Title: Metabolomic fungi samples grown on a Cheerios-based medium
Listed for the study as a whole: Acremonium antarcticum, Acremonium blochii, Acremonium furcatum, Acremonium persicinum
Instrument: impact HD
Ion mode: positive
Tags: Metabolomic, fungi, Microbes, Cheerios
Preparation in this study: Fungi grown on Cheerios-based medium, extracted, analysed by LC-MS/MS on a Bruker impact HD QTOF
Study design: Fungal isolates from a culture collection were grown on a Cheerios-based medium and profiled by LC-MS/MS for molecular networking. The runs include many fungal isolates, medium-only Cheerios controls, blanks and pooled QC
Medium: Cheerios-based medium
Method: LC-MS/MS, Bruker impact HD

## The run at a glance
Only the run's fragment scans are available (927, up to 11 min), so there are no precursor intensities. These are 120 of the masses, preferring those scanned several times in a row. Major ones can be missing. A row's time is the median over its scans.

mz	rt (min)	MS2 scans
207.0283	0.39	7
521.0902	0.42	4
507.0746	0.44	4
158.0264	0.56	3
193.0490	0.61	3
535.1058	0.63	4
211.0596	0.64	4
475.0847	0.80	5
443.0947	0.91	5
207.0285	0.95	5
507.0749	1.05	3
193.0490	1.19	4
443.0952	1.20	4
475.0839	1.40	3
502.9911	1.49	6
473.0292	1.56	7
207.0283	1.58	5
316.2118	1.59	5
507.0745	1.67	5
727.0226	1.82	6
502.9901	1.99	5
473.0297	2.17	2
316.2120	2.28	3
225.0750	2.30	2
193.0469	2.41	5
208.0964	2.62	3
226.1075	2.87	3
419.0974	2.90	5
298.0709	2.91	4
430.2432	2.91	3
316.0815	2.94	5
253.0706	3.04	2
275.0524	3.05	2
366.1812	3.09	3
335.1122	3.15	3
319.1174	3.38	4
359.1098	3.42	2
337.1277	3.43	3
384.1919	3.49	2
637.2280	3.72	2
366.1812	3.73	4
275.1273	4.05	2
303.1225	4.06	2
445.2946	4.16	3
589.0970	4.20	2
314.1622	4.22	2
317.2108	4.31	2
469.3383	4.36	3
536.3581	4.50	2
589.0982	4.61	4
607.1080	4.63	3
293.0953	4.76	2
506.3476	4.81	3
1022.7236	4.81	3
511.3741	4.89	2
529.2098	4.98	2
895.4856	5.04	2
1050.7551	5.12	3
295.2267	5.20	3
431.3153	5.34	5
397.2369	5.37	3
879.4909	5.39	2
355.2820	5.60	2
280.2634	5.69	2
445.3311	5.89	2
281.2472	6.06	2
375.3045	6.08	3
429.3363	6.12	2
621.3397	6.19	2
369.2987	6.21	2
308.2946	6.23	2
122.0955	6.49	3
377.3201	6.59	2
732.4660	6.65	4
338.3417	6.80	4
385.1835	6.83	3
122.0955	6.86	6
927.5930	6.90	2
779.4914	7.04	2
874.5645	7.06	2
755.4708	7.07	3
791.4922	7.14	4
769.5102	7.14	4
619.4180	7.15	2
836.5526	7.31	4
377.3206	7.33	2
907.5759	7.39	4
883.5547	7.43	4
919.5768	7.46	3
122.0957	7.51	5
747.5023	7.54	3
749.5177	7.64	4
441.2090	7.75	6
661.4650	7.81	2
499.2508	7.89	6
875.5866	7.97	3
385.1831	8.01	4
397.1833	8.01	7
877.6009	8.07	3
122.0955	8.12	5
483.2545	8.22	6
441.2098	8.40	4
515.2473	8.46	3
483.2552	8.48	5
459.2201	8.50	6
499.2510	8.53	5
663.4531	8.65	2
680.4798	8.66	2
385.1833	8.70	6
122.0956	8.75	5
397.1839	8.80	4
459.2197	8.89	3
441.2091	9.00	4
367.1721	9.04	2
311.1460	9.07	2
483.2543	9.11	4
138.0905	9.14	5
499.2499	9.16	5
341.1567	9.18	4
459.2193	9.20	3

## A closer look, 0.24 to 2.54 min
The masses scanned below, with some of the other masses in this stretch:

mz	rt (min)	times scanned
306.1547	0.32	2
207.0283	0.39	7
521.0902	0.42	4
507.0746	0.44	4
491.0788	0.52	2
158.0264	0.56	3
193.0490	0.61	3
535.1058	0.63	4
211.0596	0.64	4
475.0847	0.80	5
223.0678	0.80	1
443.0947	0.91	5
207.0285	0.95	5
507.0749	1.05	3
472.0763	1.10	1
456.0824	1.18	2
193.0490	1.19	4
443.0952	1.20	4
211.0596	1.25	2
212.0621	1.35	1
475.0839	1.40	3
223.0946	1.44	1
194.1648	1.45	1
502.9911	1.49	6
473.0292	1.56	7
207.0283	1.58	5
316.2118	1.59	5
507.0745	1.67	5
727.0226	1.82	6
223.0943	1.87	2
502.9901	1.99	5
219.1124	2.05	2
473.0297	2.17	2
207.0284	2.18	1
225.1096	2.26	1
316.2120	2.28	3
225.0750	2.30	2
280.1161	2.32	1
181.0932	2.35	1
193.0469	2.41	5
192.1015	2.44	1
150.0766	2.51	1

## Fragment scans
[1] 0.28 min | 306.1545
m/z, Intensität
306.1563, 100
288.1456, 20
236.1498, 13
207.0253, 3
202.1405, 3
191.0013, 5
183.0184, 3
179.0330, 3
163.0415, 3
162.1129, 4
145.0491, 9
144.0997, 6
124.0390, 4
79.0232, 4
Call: Formula: undetermined. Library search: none.

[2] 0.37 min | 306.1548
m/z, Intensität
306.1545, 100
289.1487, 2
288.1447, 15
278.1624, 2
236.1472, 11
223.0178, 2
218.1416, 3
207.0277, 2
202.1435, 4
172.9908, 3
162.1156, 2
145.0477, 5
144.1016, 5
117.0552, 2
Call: Mass differences fit C6H10O5 to 144.1016. By mass alone: 144.1016 C7H14NO2+. Formula: undetermined. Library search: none.

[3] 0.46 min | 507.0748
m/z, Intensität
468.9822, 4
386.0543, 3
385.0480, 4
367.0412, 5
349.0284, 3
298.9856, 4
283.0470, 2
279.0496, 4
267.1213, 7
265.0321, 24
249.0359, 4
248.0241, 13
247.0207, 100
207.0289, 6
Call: Ranked ion formulas (unconfirmed): C18H23N2O11S2+ 0.16. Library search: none.

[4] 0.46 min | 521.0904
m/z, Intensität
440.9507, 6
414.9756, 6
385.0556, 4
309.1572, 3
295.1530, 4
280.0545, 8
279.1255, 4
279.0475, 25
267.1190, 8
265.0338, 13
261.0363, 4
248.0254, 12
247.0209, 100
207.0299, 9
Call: Ranked ion formulas (unconfirmed): C19H25N2O11S2+ 0.30. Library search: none.

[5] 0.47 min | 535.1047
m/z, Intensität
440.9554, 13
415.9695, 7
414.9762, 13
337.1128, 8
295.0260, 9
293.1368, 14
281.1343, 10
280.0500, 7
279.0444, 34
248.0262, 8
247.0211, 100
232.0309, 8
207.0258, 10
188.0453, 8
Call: Best ion formula, uncertain: C22H24NaO14+. Estimated probability 0.72.
Peaks: m/z 295.0260 C7H12NaO11+; m/z 293.1368 C16H21O5+; m/z 247.0211 C10H8NaO6+; m/z 207.0258 C8H8NaO5+

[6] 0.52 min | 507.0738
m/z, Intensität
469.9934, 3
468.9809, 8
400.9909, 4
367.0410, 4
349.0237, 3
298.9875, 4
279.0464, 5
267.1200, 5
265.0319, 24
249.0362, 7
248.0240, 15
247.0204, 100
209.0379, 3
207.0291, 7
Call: Ranked ion formulas (unconfirmed): C18H23N2O11S2+ 0.59. The first would be C18H22N2O11S2 as [M+H]+. Under C18H23N2O11S2+: assigned ions: 400.9909 C13H9N2O11S+, 298.9875 C8H11O8S2+, 267.1200 C18H19S+, 207.0291 C11H11S2+. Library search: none.

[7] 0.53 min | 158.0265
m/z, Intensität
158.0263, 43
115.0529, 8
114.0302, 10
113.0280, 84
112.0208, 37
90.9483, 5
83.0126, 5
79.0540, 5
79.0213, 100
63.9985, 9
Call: Likely formula C6H7NO2S ([M+H]+, ion C6H8NO2S+). Estimated probability 0.91.
Peaks: m/z 158.0263 C6H8NO2S+ precursor; m/z 112.0208 C5H6NS+ (CH2O2 lost); m/z 83.0126 C4H3O2+ (C2H5NS lost); m/z 79.0540 C6H7+ (HNO2S lost)

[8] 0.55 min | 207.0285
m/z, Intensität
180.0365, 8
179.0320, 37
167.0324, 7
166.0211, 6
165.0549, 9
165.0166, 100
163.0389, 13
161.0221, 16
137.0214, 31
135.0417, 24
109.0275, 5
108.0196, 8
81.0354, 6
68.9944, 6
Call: Ion formula C10H7O5+; adduct and structure open. This ion alone may not settle the call.

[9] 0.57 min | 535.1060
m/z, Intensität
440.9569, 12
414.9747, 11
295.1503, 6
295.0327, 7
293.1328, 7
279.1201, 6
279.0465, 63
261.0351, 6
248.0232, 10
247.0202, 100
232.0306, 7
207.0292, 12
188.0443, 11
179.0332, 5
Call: Best ion formula, uncertain: C22H24NaO14+. Estimated probability 0.72.
Peaks: m/z 279.0465 C11H12NaO7+; m/z 261.0351 C11H10NaO6+; m/z 247.0202 C10H8NaO6+; m/z 188.0443 C9H9NaO3+•; m/z 179.0332 C9H7O4+

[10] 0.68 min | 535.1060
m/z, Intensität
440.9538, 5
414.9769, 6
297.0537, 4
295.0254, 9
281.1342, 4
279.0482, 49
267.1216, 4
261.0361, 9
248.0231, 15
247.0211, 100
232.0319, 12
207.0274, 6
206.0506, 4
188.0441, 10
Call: Best ion formula, uncertain: C22H24NaO14+. Estimated probability 0.72.
Peaks: m/z 295.0254 C7H12NaO11+; m/z 279.0482 C13H11O7+; m/z 261.0361 C11H10NaO6+; m/z 247.0211 C10H8NaO6+; m/z 207.0274 C10H7O5+; m/z 188.0441 C9H9NaO3+•

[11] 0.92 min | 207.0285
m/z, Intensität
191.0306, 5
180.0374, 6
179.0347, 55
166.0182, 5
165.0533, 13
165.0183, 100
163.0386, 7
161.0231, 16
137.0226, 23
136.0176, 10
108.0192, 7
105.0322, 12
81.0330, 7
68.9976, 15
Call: Best ion formula, uncertain: C10H7O5+. The call may need more than this one scan. Estimated probability 0.81.
Chance of each structure for C10H6O5 [M+H]+: 0.11 2,5,7-Trihydroxy-1,4-naphthoquinone, O=C1C(O)=CC(=O)c2c(O)cc(O)cc21; 0.10 5,8-dihydroxynaphthalene-1,2,4-trione, O=C1CC(=O)c2c(O)ccc(O)c2C1=O; 0.07 4,6,8-trihydroxynaphthalene-1,2-dione, O=C1C=C(O)c2cc(O)cc(O)c2C1=O; 0.72 something else
Peaks: m/z 165.0183 C8H5O4+ (C2H2O lost); m/z 163.0386 C9H7O3+ (CO2 lost); m/z 161.0231 C9H5O3+ (CH2O2 lost); m/z 137.0226 C7H5O3+ (C3H2O2 lost); m/z 105.0322 C7H5O+; m/z 68.9976 C3HO2+

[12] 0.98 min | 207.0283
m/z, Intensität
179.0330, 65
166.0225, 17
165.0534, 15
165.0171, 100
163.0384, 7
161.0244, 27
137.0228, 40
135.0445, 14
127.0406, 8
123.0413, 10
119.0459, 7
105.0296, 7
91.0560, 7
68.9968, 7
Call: Best ion formula, uncertain: C10H7O5+. The call may need more than this one scan. Estimated probability 0.80.
Chance of each structure for C10H6O5 [M+H]+: 0.11 2,5,7-Trihydroxy-1,4-naphthoquinone, O=C1C(O)=CC(=O)c2c(O)cc(O)cc21; 0.10 5,8-dihydroxynaphthalene-1,2,4-trione, O=C1CC(=O)c2c(O)ccc(O)c2C1=O; 0.07 4,6,8-trihydroxynaphthalene-1,2-dione, O=C1C=C(O)c2cc(O)cc(O)c2C1=O; 0.72 something else
Peaks: m/z 179.0330 C9H7O4+ (CO lost); m/z 165.0171 C8H5O4+ (C2H2O lost); m/z 163.0384 C9H7O3+ (CO2 lost); m/z 137.0228 C7H5O3+ (C3H2O2 lost); m/z 135.0445 C8H7O2+ (C2O3 lost); m/z 68.9968 C3HO2+

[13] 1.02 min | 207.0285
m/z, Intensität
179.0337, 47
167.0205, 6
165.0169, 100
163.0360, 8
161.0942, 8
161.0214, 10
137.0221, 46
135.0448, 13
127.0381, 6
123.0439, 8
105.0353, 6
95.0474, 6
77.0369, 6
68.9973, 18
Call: Ion formula C10H7O5+; adduct and structure open. Estimated probability 1.00.
Chance of each structure for C10H6O5 [M+H]+: 0.15 2,5,7-Trihydroxy-1,4-naphthoquinone, O=C1C(O)=CC(=O)c2c(O)cc(O)cc21; 0.14 5,8-dihydroxynaphthalene-1,2,4-trione, O=C1CC(=O)c2c(O)ccc(O)c2C1=O; 0.09 4,6,8-trihydroxynaphthalene-1,2-dione, O=C1C=C(O)c2cc(O)cc(O)c2C1=O; 0.62 something else
Peaks: m/z 179.0337 C9H7O4+ (CO lost); m/z 165.0169 C8H5O4+ (C2H2O lost); m/z 137.0221 C7H5O3+ (C3H2O2 lost); m/z 123.0439 C7H7O2+ (C3O3 lost); m/z 68.9973 C3HO2+

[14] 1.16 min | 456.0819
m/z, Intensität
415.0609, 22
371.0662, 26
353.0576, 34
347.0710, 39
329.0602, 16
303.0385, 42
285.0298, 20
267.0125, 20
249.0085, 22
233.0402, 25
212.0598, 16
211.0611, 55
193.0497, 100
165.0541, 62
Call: Formula: undetermined. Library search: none.

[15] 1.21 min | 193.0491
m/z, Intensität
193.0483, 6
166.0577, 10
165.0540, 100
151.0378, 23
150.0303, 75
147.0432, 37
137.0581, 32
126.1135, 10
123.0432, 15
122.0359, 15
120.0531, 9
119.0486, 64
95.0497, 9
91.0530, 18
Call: Likely formula C10H8O4 ([M+H]+, ion C10H9O4+). Estimated probability 0.72.
Peaks: m/z 193.0483 C10H9O4+ precursor; m/z 165.0540 C9H9O3+ (CO lost); m/z 151.0378 C8H7O3+ (C2H2O lost); m/z 150.0303 C8H6O3+•; m/z 147.0432 C9H7O2+ (CH2O2 lost); m/z 123.0432 C7H7O2+ (C3H2O2 lost); m/z 122.0359 C7H6O2+•; m/z 119.0486 C8H7O+ (C2H2O3 lost); m/z 95.0497 C6H7O+ (C4H2O3 lost); m/z 91.0530 C7H7+

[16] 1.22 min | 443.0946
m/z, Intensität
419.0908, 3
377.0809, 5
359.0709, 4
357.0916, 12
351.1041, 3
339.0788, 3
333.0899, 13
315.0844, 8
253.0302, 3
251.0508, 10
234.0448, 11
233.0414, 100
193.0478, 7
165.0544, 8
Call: Ion formula C20H20NaO10+; adduct and structure open. Estimated probability 0.99.
Peaks: m/z 377.0809 C16H18NaO9+ (C4H2O lost); m/z 357.0916 C17H18NaO7+ (C3H2O3 lost); m/z 251.0508 C10H12NaO6+; m/z 233.0414 C10H10NaO5+; m/z 193.0478 C10H9O4+; m/z 165.0544 C9H9O3+

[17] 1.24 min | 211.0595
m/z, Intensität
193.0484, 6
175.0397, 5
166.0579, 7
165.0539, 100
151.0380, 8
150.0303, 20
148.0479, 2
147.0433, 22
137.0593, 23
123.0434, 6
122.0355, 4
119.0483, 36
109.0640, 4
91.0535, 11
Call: Ion formula C10H11O5+; adduct and structure open. Estimated probability 1.00.
Peaks: m/z 193.0484 C10H9O4+ (H2O lost); m/z 165.0539 C9H9O3+ (CH2O2 lost); m/z 151.0380 C8H7O3+ (C2H4O2 lost); m/z 150.0303 C8H6O3+•; m/z 147.0433 C9H7O2+ (CH2O2 + H2O lost); m/z 137.0593 C8H9O2+ (C2H2O3 lost); m/z 123.0434 C7H7O2+ (C3H4O3 lost); m/z 119.0483 C8H7O+ (C2H4O4 lost); m/z 109.0640 C7H9O+; m/z 91.0535 C7H7+

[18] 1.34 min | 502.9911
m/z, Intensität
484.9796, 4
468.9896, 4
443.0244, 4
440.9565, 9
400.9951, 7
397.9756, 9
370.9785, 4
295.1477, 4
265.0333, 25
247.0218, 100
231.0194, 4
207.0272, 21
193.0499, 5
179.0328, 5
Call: Formula: undetermined. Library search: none.

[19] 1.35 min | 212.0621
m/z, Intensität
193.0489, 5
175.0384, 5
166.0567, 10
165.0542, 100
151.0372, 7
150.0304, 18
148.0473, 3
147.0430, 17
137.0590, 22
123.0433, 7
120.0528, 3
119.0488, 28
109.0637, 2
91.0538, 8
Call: Likely formula C10H10O5 ([M+H]+, ion C10H11O5+). The selected precursor is its M+1 isotope peak. Estimated probability 0.86.

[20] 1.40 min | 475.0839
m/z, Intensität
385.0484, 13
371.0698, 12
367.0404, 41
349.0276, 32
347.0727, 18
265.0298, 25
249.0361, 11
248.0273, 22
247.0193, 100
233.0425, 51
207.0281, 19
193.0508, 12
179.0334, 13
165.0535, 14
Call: Ranked ion formulas (unconfirmed): C18H23N2O9S2+ 0.12. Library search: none.

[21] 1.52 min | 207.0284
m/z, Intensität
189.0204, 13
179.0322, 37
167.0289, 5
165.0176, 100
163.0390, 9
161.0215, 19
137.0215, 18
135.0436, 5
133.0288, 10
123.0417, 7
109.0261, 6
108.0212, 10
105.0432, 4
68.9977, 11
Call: Best ion formula, uncertain: C10H7O5+. The call may need more than this one scan. Estimated probability 0.83.
Chance of each structure for C10H6O5 [M+H]+: 0.11 2,5,7-Trihydroxy-1,4-naphthoquinone, O=C1C(O)=CC(=O)c2c(O)cc(O)cc21; 0.10 5,8-dihydroxynaphthalene-1,2,4-trione, O=C1CC(=O)c2c(O)ccc(O)c2C1=O; 0.07 4,6,8-trihydroxynaphthalene-1,2-dione, O=C1C=C(O)c2cc(O)cc(O)c2C1=O; 0.72 something else
Peaks: m/z 179.0322 C9H7O4+ (CO lost); m/z 165.0176 C8H5O4+ (C2H2O lost); m/z 163.0390 C9H7O3+ (CO2 lost); m/z 135.0436 C8H7O2+ (C2O3 lost); m/z 133.0288 C8H5O2+ (C2H2O3 lost); m/z 68.9977 C3HO2+

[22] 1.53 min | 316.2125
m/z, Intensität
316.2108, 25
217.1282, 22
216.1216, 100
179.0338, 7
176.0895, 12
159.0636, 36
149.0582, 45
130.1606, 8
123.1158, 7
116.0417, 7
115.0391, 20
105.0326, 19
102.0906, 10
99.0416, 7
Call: [M+H]+ of C16H29NO5; best candidate, uncertain: COC(=O)CCC(=O)OCCN1C(C)(C)CC(O)CC1(C)C. Estimated probability 0.67. Class: Fatty Acyls. A better scan would help confirm this.
Chance of each structure for C16H29NO5 [M+H]+: 0.67 COC(=O)CCC(=O)OCCN1C(C)(C)CC(O)CC1(C)C; 0.03 C=C(CC(=O)OC)OOCCN1C(C)(C)CC(O)CC1(C)C; 0.30 something else
Peaks: m/z 316.2108 C16H30NO5+ precursor; m/z 216.1216 C10H18NO4+; m/z 159.0636 C7H11O4+; m/z 149.0582 C9H9O2+; m/z 123.1158 C9H15+; m/z 115.0391 C5H7O3+; m/z 105.0326 C7H5O+; m/z 102.0906 C5H12NO+

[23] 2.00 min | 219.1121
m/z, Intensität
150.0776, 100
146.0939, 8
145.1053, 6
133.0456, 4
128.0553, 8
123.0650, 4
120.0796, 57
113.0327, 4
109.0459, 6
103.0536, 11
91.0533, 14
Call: Ranked ion formulas (unconfirmed): C12H15N2O2+ 0.86. The first would be C12H14N2O2 as [M+H]+. Under C12H15N2O2+: assigned product ions: 120.0796 C8H10N+, 103.0536 C8H7+, 91.0533 C7H7+. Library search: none.

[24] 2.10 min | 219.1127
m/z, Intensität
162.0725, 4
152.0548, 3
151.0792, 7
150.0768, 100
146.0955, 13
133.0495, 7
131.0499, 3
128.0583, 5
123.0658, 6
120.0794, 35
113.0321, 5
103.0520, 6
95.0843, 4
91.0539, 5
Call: Best ion formula, uncertain: C12H15N2O2+. This ion alone may not settle the call. Much of the strong signal is not assigned to this ion.

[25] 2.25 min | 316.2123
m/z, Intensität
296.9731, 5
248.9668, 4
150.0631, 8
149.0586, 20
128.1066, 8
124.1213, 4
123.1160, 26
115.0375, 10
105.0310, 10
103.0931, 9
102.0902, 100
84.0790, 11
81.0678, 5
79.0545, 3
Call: Best ion formula, uncertain: C16H30NO5+. A better scan would help confirm this. Estimated probability 0.83.
Peaks: m/z 149.0586 C9H9O2+; m/z 123.1160 C9H15+; m/z 115.0375 C5H7O3+

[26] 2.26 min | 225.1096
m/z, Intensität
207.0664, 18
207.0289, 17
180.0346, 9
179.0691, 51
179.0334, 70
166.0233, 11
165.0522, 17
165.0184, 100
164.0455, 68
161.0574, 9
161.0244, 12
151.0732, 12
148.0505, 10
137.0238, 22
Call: Formula: undetermined. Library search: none.

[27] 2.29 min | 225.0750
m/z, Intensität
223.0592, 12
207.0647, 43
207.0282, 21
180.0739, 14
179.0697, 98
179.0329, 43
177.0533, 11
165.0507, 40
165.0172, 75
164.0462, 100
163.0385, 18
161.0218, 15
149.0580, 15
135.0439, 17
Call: Likely formula C11H12O5 ([M+H]+, ion C11H13O5+). Estimated probability 0.94.
Peaks: m/z 207.0647 C11H11O4+ (H2O lost); m/z 179.0697 C10H11O3+ (CH2O2 lost); m/z 179.0329 C9H7O4+ (C2H6O lost); m/z 177.0533 C10H9O3+ (CH4O2 lost); m/z 165.0172 C8H5O4+ (C3H8O lost); m/z 164.0462 C9H8O3+•; m/z 163.0385 C9H7O3+ (C2H6O2 lost); m/z 161.0218 C9H5O3+; m/z 135.0439 C8H7O2+ (C3H6O3 lost)

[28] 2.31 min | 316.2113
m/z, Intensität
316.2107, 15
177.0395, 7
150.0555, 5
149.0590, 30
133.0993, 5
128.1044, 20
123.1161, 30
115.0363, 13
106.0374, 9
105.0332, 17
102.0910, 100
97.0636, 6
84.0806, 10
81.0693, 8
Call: Likely formula C16H29NO5 ([M+H]+, ion C16H30NO5+). Estimated probability 0.87. Class: Fatty Acyls.
Chance of each structure for C16H29NO5 [M+H]+: 0.21 COC(=O)CCC(=O)OCCN1C(C)(C)CC(O)CC1(C)C; 0.06 COC(=O)CCC(=O)OC1CC(C)(C)N(CCO)C(C)(C)C1 (in silico); 0.73 something else
Peaks: m/z 316.2107 C16H30NO5+ precursor; m/z 149.0590 C9H9O2+; m/z 123.1161 C9H15+; m/z 105.0332 C7H5O+; m/z 102.0910 C5H12NO+; m/z 97.0636 C6H9O+; m/z 84.0806 C5H10N+; m/z 81.0693 C6H9+

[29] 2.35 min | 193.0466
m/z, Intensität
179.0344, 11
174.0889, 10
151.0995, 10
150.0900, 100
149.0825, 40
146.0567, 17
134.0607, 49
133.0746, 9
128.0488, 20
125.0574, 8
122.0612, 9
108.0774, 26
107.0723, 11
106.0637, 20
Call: Best ion formula, uncertain: C8H10NaO4+. This ion alone may not settle the call. Much of the strong signal is not assigned to this ion.

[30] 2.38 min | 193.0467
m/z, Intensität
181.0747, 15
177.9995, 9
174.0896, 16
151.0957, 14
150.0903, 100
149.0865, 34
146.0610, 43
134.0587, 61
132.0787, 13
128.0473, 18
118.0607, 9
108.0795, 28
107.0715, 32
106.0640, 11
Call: Best ion formula, uncertain: C8H10NaO4+. This ion alone may not settle the call.

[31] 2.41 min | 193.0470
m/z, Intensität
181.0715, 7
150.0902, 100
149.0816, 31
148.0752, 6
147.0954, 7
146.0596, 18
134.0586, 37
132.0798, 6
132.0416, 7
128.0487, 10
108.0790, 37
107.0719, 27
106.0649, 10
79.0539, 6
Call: Best ion formula, uncertain: C8H10NaO4+. This ion alone may not settle the call.

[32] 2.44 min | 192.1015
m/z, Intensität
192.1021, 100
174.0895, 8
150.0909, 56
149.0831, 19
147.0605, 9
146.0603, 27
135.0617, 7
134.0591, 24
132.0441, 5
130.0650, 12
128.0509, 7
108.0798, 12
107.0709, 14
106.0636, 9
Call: Ion formula C11H14NO2+; adduct and structure open. Estimated probability 1.00.
Peaks: m/z 192.1021 C11H14NO2+ precursor; m/z 150.0909 C9H12NO+ (C2H2O lost); m/z 149.0831 C9H11NO+•; m/z 146.0603 C9H8NO+ (C2H6O lost); m/z 134.0591 C8H8NO+ (C3H6O lost); m/z 132.0441 C8H6NO+ (C3H8O lost); m/z 130.0650 C9H8N+ (C2H6O2 lost); m/z 108.0798 C7H10N+ (C4H4O2 lost)

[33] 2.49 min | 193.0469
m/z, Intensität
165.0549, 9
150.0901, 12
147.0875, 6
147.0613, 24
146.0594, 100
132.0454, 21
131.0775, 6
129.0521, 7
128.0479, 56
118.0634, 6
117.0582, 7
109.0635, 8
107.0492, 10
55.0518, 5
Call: Best ion formula, uncertain: C8H10NaO4+. This ion alone may not settle the call. Much of the strong signal is not assigned to this ion.

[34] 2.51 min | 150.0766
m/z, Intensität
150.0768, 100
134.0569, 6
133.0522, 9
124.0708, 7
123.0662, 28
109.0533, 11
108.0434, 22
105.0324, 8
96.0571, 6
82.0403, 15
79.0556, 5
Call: Ion formula C6H8N5+; adduct and structure open. Estimated probability 1.00. Class: Imidazopyrimidines.
Peaks: m/z 150.0768 C6H8N5+ precursor; m/z 123.0662 C5H7N4+ (HCN lost); m/z 108.0434 C4H4N4+•; m/z 105.0324 C5H3N3+•; m/z 82.0403 C3H4N3+ (C3H4N2 lost)

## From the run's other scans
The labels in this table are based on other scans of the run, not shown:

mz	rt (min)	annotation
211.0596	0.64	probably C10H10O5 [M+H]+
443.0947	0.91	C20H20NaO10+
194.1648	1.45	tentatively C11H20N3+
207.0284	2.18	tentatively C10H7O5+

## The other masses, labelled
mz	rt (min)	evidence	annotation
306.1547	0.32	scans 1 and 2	unlabelled
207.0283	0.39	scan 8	probably C10H7O5+
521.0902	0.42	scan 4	unlabelled
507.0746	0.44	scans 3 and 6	unlabelled
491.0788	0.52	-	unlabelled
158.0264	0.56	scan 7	probably C6H7NO2S [M+H]+
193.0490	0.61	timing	probably [M+H-H2O]+ of the molecule that gives 211.0596 (C10H10O5)
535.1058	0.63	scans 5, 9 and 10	tentatively C22H24NaO14+
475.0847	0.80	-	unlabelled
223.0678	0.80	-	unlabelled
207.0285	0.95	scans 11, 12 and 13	tentatively C10H7O5+
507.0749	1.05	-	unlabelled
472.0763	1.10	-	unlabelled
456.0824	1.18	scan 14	unlabelled
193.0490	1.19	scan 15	probably C10H8O4 [M+H]+
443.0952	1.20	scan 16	C20H20NaO10+
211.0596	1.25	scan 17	C10H11O5+
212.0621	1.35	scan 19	perhaps an isotope peak of C10H11O5+
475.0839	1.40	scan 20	unlabelled
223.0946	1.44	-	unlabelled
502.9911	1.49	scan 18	unlabelled
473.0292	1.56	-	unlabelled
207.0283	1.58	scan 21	tentatively C10H7O5+
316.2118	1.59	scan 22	tentatively COC(=O)CCC(=O)OCCN1C(C)(C)CC(O)CC1(C)C, C16H29NO5 [M+H]+, usually a lab contaminant
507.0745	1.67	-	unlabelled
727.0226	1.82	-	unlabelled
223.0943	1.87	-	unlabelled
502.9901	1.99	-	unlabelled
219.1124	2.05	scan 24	tentatively C12H15N2O2+ (the spectrum may be mixed)
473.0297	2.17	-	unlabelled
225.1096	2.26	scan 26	unlabelled
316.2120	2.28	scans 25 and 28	probably C16H29NO5 [M+H]+
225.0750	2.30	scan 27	probably C11H12O5 [M+H]+
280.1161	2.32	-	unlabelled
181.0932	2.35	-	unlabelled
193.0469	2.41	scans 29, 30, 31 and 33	tentatively C8H10NaO4+ (the spectrum may be mixed)
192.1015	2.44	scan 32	C11H14NO2+
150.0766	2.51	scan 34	C6H8N5+

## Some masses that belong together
- At 0.64 min, 2 masses probably come from one molecule, C10H10O5: 211.0596 [M+H]+ and 193.0490 [M+H-H2O]+.